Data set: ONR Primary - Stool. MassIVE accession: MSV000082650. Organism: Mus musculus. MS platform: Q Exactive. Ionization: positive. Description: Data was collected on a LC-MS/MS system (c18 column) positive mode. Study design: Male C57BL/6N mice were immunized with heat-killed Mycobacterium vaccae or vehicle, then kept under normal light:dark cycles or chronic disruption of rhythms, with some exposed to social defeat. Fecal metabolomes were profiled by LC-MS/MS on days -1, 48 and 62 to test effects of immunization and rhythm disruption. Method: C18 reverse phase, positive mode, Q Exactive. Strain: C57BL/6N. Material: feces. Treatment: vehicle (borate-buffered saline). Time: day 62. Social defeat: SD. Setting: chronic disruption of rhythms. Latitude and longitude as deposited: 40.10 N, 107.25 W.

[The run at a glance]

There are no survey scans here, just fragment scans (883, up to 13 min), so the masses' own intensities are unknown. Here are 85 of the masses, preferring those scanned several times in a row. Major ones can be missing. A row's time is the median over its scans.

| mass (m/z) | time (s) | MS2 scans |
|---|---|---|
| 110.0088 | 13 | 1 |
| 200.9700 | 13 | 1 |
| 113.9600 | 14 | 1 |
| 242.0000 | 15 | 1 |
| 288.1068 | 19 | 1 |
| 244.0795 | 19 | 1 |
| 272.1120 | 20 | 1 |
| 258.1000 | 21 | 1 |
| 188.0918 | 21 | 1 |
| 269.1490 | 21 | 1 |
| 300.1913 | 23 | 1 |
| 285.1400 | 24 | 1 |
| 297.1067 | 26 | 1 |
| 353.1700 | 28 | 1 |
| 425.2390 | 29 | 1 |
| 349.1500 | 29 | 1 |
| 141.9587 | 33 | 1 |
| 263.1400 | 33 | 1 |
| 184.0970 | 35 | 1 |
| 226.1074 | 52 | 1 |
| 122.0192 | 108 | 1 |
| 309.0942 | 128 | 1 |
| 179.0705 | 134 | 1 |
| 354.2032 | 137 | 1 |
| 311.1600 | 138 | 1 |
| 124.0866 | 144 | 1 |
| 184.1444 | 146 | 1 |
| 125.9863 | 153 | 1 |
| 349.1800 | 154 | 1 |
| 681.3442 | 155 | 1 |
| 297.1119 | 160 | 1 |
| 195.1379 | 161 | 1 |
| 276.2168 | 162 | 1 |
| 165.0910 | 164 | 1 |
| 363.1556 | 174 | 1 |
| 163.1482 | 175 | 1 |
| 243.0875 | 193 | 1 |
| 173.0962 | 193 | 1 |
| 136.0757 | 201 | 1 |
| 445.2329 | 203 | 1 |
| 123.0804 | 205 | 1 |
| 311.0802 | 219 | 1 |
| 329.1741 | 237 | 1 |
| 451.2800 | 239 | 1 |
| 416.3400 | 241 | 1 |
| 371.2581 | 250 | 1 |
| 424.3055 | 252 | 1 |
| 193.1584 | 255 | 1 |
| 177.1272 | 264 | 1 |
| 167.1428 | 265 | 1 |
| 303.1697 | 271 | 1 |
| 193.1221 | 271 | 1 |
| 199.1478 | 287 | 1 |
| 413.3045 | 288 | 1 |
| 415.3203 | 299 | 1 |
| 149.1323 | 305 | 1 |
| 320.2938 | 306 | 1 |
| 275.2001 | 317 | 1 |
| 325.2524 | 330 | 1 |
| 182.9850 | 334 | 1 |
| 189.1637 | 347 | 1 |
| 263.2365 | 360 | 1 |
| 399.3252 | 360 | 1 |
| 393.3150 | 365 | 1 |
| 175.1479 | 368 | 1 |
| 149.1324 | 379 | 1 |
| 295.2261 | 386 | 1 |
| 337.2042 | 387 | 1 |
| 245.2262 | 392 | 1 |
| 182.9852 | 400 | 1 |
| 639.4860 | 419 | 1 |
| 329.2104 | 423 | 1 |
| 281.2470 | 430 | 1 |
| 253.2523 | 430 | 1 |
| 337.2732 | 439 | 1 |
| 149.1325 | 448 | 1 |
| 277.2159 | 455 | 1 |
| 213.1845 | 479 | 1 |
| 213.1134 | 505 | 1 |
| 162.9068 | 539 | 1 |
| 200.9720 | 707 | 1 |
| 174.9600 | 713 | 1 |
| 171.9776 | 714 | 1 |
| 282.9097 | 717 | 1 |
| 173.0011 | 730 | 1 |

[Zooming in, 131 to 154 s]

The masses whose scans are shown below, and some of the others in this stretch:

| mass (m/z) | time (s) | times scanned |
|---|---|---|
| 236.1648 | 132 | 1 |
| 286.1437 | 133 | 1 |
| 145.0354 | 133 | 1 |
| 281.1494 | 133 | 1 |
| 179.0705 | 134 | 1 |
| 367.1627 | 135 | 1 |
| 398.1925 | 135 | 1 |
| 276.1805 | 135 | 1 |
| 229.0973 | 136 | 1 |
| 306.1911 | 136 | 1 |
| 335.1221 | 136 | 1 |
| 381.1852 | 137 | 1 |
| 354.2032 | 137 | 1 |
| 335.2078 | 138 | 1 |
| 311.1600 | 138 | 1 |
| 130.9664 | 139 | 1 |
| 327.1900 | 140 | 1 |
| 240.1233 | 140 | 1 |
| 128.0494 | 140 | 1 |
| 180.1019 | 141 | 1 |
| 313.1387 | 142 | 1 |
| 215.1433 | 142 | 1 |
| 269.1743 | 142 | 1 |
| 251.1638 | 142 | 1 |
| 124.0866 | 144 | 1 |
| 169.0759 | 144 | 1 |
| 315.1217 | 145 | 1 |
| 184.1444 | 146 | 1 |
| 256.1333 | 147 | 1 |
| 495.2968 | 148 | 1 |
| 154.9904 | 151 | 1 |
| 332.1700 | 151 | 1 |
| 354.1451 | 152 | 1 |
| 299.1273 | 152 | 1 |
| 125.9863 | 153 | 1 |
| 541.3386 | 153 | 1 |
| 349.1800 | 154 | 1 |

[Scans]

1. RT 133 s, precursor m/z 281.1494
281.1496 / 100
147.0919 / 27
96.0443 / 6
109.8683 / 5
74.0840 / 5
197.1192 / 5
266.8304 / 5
Best ion formula, uncertain: C14H21N2O4+. This scan alone may not settle the call. Confidence 0.74.
Peak assignments:
  281.1496 precursor
  147.0919 C9H11N2+
  96.0443 C5H6NO+

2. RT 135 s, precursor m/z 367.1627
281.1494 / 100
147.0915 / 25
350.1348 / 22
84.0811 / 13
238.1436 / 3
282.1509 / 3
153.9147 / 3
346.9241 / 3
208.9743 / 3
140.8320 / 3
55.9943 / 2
Formula candidates: C19H24N2NaO4+ 0.81; C14H28N2O7P+ 0.11. If right, neutral C19H24N2O4, [M+Na]+. Assuming C19H24N2NaO4+: peaks explained: 350.1348 C19H21NNaO4+, 281.1494 C14H21N2O4+, 147.0915 C9H11N2+, 84.0811 C5H10N+. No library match.

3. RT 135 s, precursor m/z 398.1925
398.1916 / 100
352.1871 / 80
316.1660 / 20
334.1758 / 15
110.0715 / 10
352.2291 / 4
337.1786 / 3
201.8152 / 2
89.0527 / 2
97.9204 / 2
Best ion formula, uncertain: C18H28N3O7+. Confidence 0.64.
Peak assignments:
  398.1916 precursor
  352.1871 C17H26N3O5+ (CH2O2 lost)
  334.1758 C17H24N3O4+ (CH2O2 + H2O lost)
  316.1660 C17H22N3O3+
  110.0715 C5H8N3+

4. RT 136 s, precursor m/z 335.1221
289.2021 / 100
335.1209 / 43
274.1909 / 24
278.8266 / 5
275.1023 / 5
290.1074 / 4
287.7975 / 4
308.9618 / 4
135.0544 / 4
Reads as metal adduct ion. Confidence 0.67.

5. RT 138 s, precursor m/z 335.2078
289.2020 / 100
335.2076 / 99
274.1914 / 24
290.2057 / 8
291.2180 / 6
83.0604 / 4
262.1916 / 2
Neutral losses: CH2O2 to 289.2020. Formula candidates: C17H27N4O3+ 0.84. If right, neutral C17H26N4O3, [M+H]+. Assuming C17H27N4O3+: assigned product ions: 291.2180 C16H27N4O+, 289.2020 C16H25N4O+, 274.1914 C16H24N3O+. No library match.

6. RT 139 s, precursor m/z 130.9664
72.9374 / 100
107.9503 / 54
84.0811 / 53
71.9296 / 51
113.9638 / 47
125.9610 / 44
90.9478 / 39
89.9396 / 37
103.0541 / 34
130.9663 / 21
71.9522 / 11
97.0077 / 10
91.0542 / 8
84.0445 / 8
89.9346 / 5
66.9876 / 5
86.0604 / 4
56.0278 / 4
Reads as inorganic or metal-containing ion. Confidence 0.80.

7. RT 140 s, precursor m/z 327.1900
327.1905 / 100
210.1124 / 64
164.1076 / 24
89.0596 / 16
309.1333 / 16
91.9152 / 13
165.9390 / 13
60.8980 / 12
By mass alone: 89.0596 C4H9O2+. Commonly read as 89.0596 (polyethylene glycol unit), though other structures fit. Formula candidates: C16H27N2O5+ 0.10. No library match.

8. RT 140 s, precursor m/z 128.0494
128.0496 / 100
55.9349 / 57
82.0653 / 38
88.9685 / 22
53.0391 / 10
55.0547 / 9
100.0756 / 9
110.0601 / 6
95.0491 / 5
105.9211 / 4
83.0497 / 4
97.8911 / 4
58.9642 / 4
Best ion formula, uncertain: C9H6N+. This ion alone may not settle the call.

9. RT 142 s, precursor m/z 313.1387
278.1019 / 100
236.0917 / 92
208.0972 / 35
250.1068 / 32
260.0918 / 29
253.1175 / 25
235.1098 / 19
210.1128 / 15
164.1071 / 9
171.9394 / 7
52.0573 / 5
Best ion formula, uncertain: C14H21N2O6+. Confidence 0.76.
Peak assignments:
  278.1019 C14H16NO5+ (H2O + NH3 lost)
  260.0918 C14H14NO4+ (2 H2O + NH3 lost)
  253.1175 C12H17N2O4+ (C2H4O2 lost)
  250.1068 C13H16NO4+ (CH5NO2 lost)
  236.0917 C12H14NO4+ (C2H7NO2 lost)
  210.1128 C11H16NO3+
  208.0972 C11H14NO3+
  164.1071 C10H14NO+

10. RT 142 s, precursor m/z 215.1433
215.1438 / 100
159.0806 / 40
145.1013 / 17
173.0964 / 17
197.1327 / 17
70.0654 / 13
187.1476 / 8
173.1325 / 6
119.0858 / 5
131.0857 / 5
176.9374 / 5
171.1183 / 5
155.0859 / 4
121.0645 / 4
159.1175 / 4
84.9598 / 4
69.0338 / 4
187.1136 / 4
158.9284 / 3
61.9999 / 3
Neutral losses: H2O to 197.1327, CO to 187.1476, C3H6 to 173.0964, C4H8 to 159.0806. By mass alone: 173.1325 C13H17+, 159.1175 C12H15+, 155.0859 C12H11+, 145.1013 C11H13+, 131.0857 C10H11+, 119.0858 C9H11+, 69.0338 C4H5O+. No confident formula. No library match.

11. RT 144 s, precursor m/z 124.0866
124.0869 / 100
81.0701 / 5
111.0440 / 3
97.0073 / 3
Ion C6H10N3+, likely [M+H]+ of C6H9N3; structure open.

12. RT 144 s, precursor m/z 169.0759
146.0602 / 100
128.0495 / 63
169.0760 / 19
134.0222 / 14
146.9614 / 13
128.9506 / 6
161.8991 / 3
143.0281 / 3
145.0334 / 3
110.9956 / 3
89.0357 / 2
Likely calcium adduct ion: CaC5H13N4+. Confidence 0.74.

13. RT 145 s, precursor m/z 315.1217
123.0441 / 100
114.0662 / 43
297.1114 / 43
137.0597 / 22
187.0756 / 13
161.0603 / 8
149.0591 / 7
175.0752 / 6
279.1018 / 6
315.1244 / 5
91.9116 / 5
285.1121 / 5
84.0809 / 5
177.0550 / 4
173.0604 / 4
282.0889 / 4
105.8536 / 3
Best ion formula, uncertain: C18H19O5+. This ion alone may not settle the call. Confidence 0.75.
Peak assignments:
  315.1244 precursor
  297.1114 C18H17O4+ (H2O lost)
  285.1121 C17H17O4+ (CH2O lost)
  279.1018 C18H15O3+ (2 H2O lost)
  187.0756 C12H11O2+
  177.0550 C10H9O3+
  175.0752 C11H11O2+
  161.0603 C10H9O2+
  149.0591 C9H9O2+
  137.0597 C8H9O2+
  123.0441 C7H7O2+

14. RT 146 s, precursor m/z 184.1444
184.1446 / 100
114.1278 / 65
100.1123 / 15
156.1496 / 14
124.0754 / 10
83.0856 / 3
Ion C9H18N3O+, likely [M+H]+ of C9H17N3O; structure open. Confidence 0.88. Class: Carboxylic acids and derivatives.
Structure candidates for C9H17N3O [M+H]+, most likely first:
  16% CCCCCC1C(=O)N=C(N)N1C (in silico)
  84% other
Peak assignments:
  184.1446 precursor
  156.1496 C8H18N3+ (CO lost)
  124.0754 C7H10NO+ (C2H8N2 lost)
  114.1278 C7H16N+ (C2H2N2O lost)
  100.1123 C6H14N+ (C3H4N2O lost)
  83.0856 C6H11+

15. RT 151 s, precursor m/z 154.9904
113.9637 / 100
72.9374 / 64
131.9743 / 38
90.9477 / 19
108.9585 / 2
Reads as inorganic or metal-containing ion. Confidence 0.80.

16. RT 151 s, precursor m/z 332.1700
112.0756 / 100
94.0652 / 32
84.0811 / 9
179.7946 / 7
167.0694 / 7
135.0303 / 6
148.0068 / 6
Best ion formula, uncertain: C15H26NO7+. Confidence 0.68.
Peak assignments:
  167.0694 C9H11O3+
  112.0756 C6H10NO+
  94.0652 C6H8N+
  84.0811 C5H10N+

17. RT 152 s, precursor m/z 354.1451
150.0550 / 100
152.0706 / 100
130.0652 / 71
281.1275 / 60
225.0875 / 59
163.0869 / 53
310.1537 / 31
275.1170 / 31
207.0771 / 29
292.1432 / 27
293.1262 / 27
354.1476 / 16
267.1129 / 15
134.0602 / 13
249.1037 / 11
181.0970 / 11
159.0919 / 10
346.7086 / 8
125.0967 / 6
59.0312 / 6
Ion C19H20N3O4+, likely [M+H]+ of C19H19N3O4; structure open. Confidence 0.86.
Structure candidates for C19H19N3O4 [M+H]+, most likely first:
  46% Cc1ncc(CO)c(C2NC(C(=O)O)Cc3c2[nH]c2ccccc32)c1O
  9% Cc1ncc(CO)c(C=NC(Cc2c[nH]c3ccccc23)C(=O)O)c1O
  3% O=C(O)C1=CC(=CC=NC(Cc2c[nH]c3ccccc23)C(=O)O)CCN1
  42% other
Peak assignments:
  354.1476 precursor
  310.1537 C18H20N3O2+ (CO2 lost)
  292.1432 C18H18N3O+ (CH2O3 lost)
  281.1275 C17H17N2O2+ (C2H3NO2 lost)
  275.1170 C18H15N2O+ (CH5NO3 lost)
  267.1129 C16H15N2O2+ (C3H5NO2 lost)
  225.0875 C10H13N2O4+
  207.0771 C10H11N2O3+
  181.0970 C9H13N2O2+
  163.0869 C9H11N2O+
  159.0919 C10H11N2+
  152.0706 C8H10NO2+
  150.0550 C8H8NO2+
  134.0602 C8H8NO+
  130.0652 C9H8N+
  125.0967 C8H13O+

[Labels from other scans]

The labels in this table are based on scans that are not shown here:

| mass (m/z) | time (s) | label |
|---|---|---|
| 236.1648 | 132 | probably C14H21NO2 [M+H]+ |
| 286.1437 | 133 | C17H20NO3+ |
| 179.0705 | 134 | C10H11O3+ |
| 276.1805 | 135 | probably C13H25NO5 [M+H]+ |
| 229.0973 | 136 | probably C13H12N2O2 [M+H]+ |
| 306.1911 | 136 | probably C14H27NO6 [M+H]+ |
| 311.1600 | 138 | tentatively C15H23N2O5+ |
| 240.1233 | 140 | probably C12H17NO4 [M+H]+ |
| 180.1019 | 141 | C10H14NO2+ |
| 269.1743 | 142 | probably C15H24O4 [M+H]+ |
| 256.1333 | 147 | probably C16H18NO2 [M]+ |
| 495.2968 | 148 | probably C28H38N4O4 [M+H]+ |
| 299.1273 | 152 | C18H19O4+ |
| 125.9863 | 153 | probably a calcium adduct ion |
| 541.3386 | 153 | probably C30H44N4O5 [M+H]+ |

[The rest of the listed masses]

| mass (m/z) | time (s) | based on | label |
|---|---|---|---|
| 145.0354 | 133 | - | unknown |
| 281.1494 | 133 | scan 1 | tentatively C14H21N2O4+ |
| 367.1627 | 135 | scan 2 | unknown |
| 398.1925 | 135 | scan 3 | tentatively C18H28N3O7+ |
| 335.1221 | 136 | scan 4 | probably a metal adduct ion |
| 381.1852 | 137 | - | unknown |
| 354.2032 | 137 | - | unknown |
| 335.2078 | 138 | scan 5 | unknown |
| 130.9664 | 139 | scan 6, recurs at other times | probably an inorganic or metal-containing ion (perhaps background, or a peak's tail) |
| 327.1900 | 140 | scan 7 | unknown |
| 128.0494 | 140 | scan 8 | tentatively C9H6N+ |
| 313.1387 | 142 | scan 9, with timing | tentatively C14H21N2O6+, though it may just be [M+2Na-H]+ of the molecule that gives 269.1743 (C15H24O4) |
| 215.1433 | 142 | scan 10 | unknown |
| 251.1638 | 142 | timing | probably [M+H-H2O]+ of the molecule that gives 269.1743 (C15H24O4) |
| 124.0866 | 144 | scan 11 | probably C6H9N3 [M+H]+ |
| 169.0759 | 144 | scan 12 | probably a calcium adduct ion |
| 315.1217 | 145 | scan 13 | tentatively C18H19O5+ |
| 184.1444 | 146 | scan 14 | probably C9H17N3O [M+H]+ |
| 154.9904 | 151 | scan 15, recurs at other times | probably an inorganic or metal-containing ion (perhaps background, or a peak's tail) |
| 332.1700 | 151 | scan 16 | tentatively C15H26NO7+ |
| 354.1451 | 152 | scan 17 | probably C19H19N3O4 [M+H]+ |
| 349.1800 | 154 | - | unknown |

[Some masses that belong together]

- At 142 s, 2 masses probably come from one molecule, C15H24O4: 269.1743 [M+H]+ and 251.1638 [M+H-H2O]+.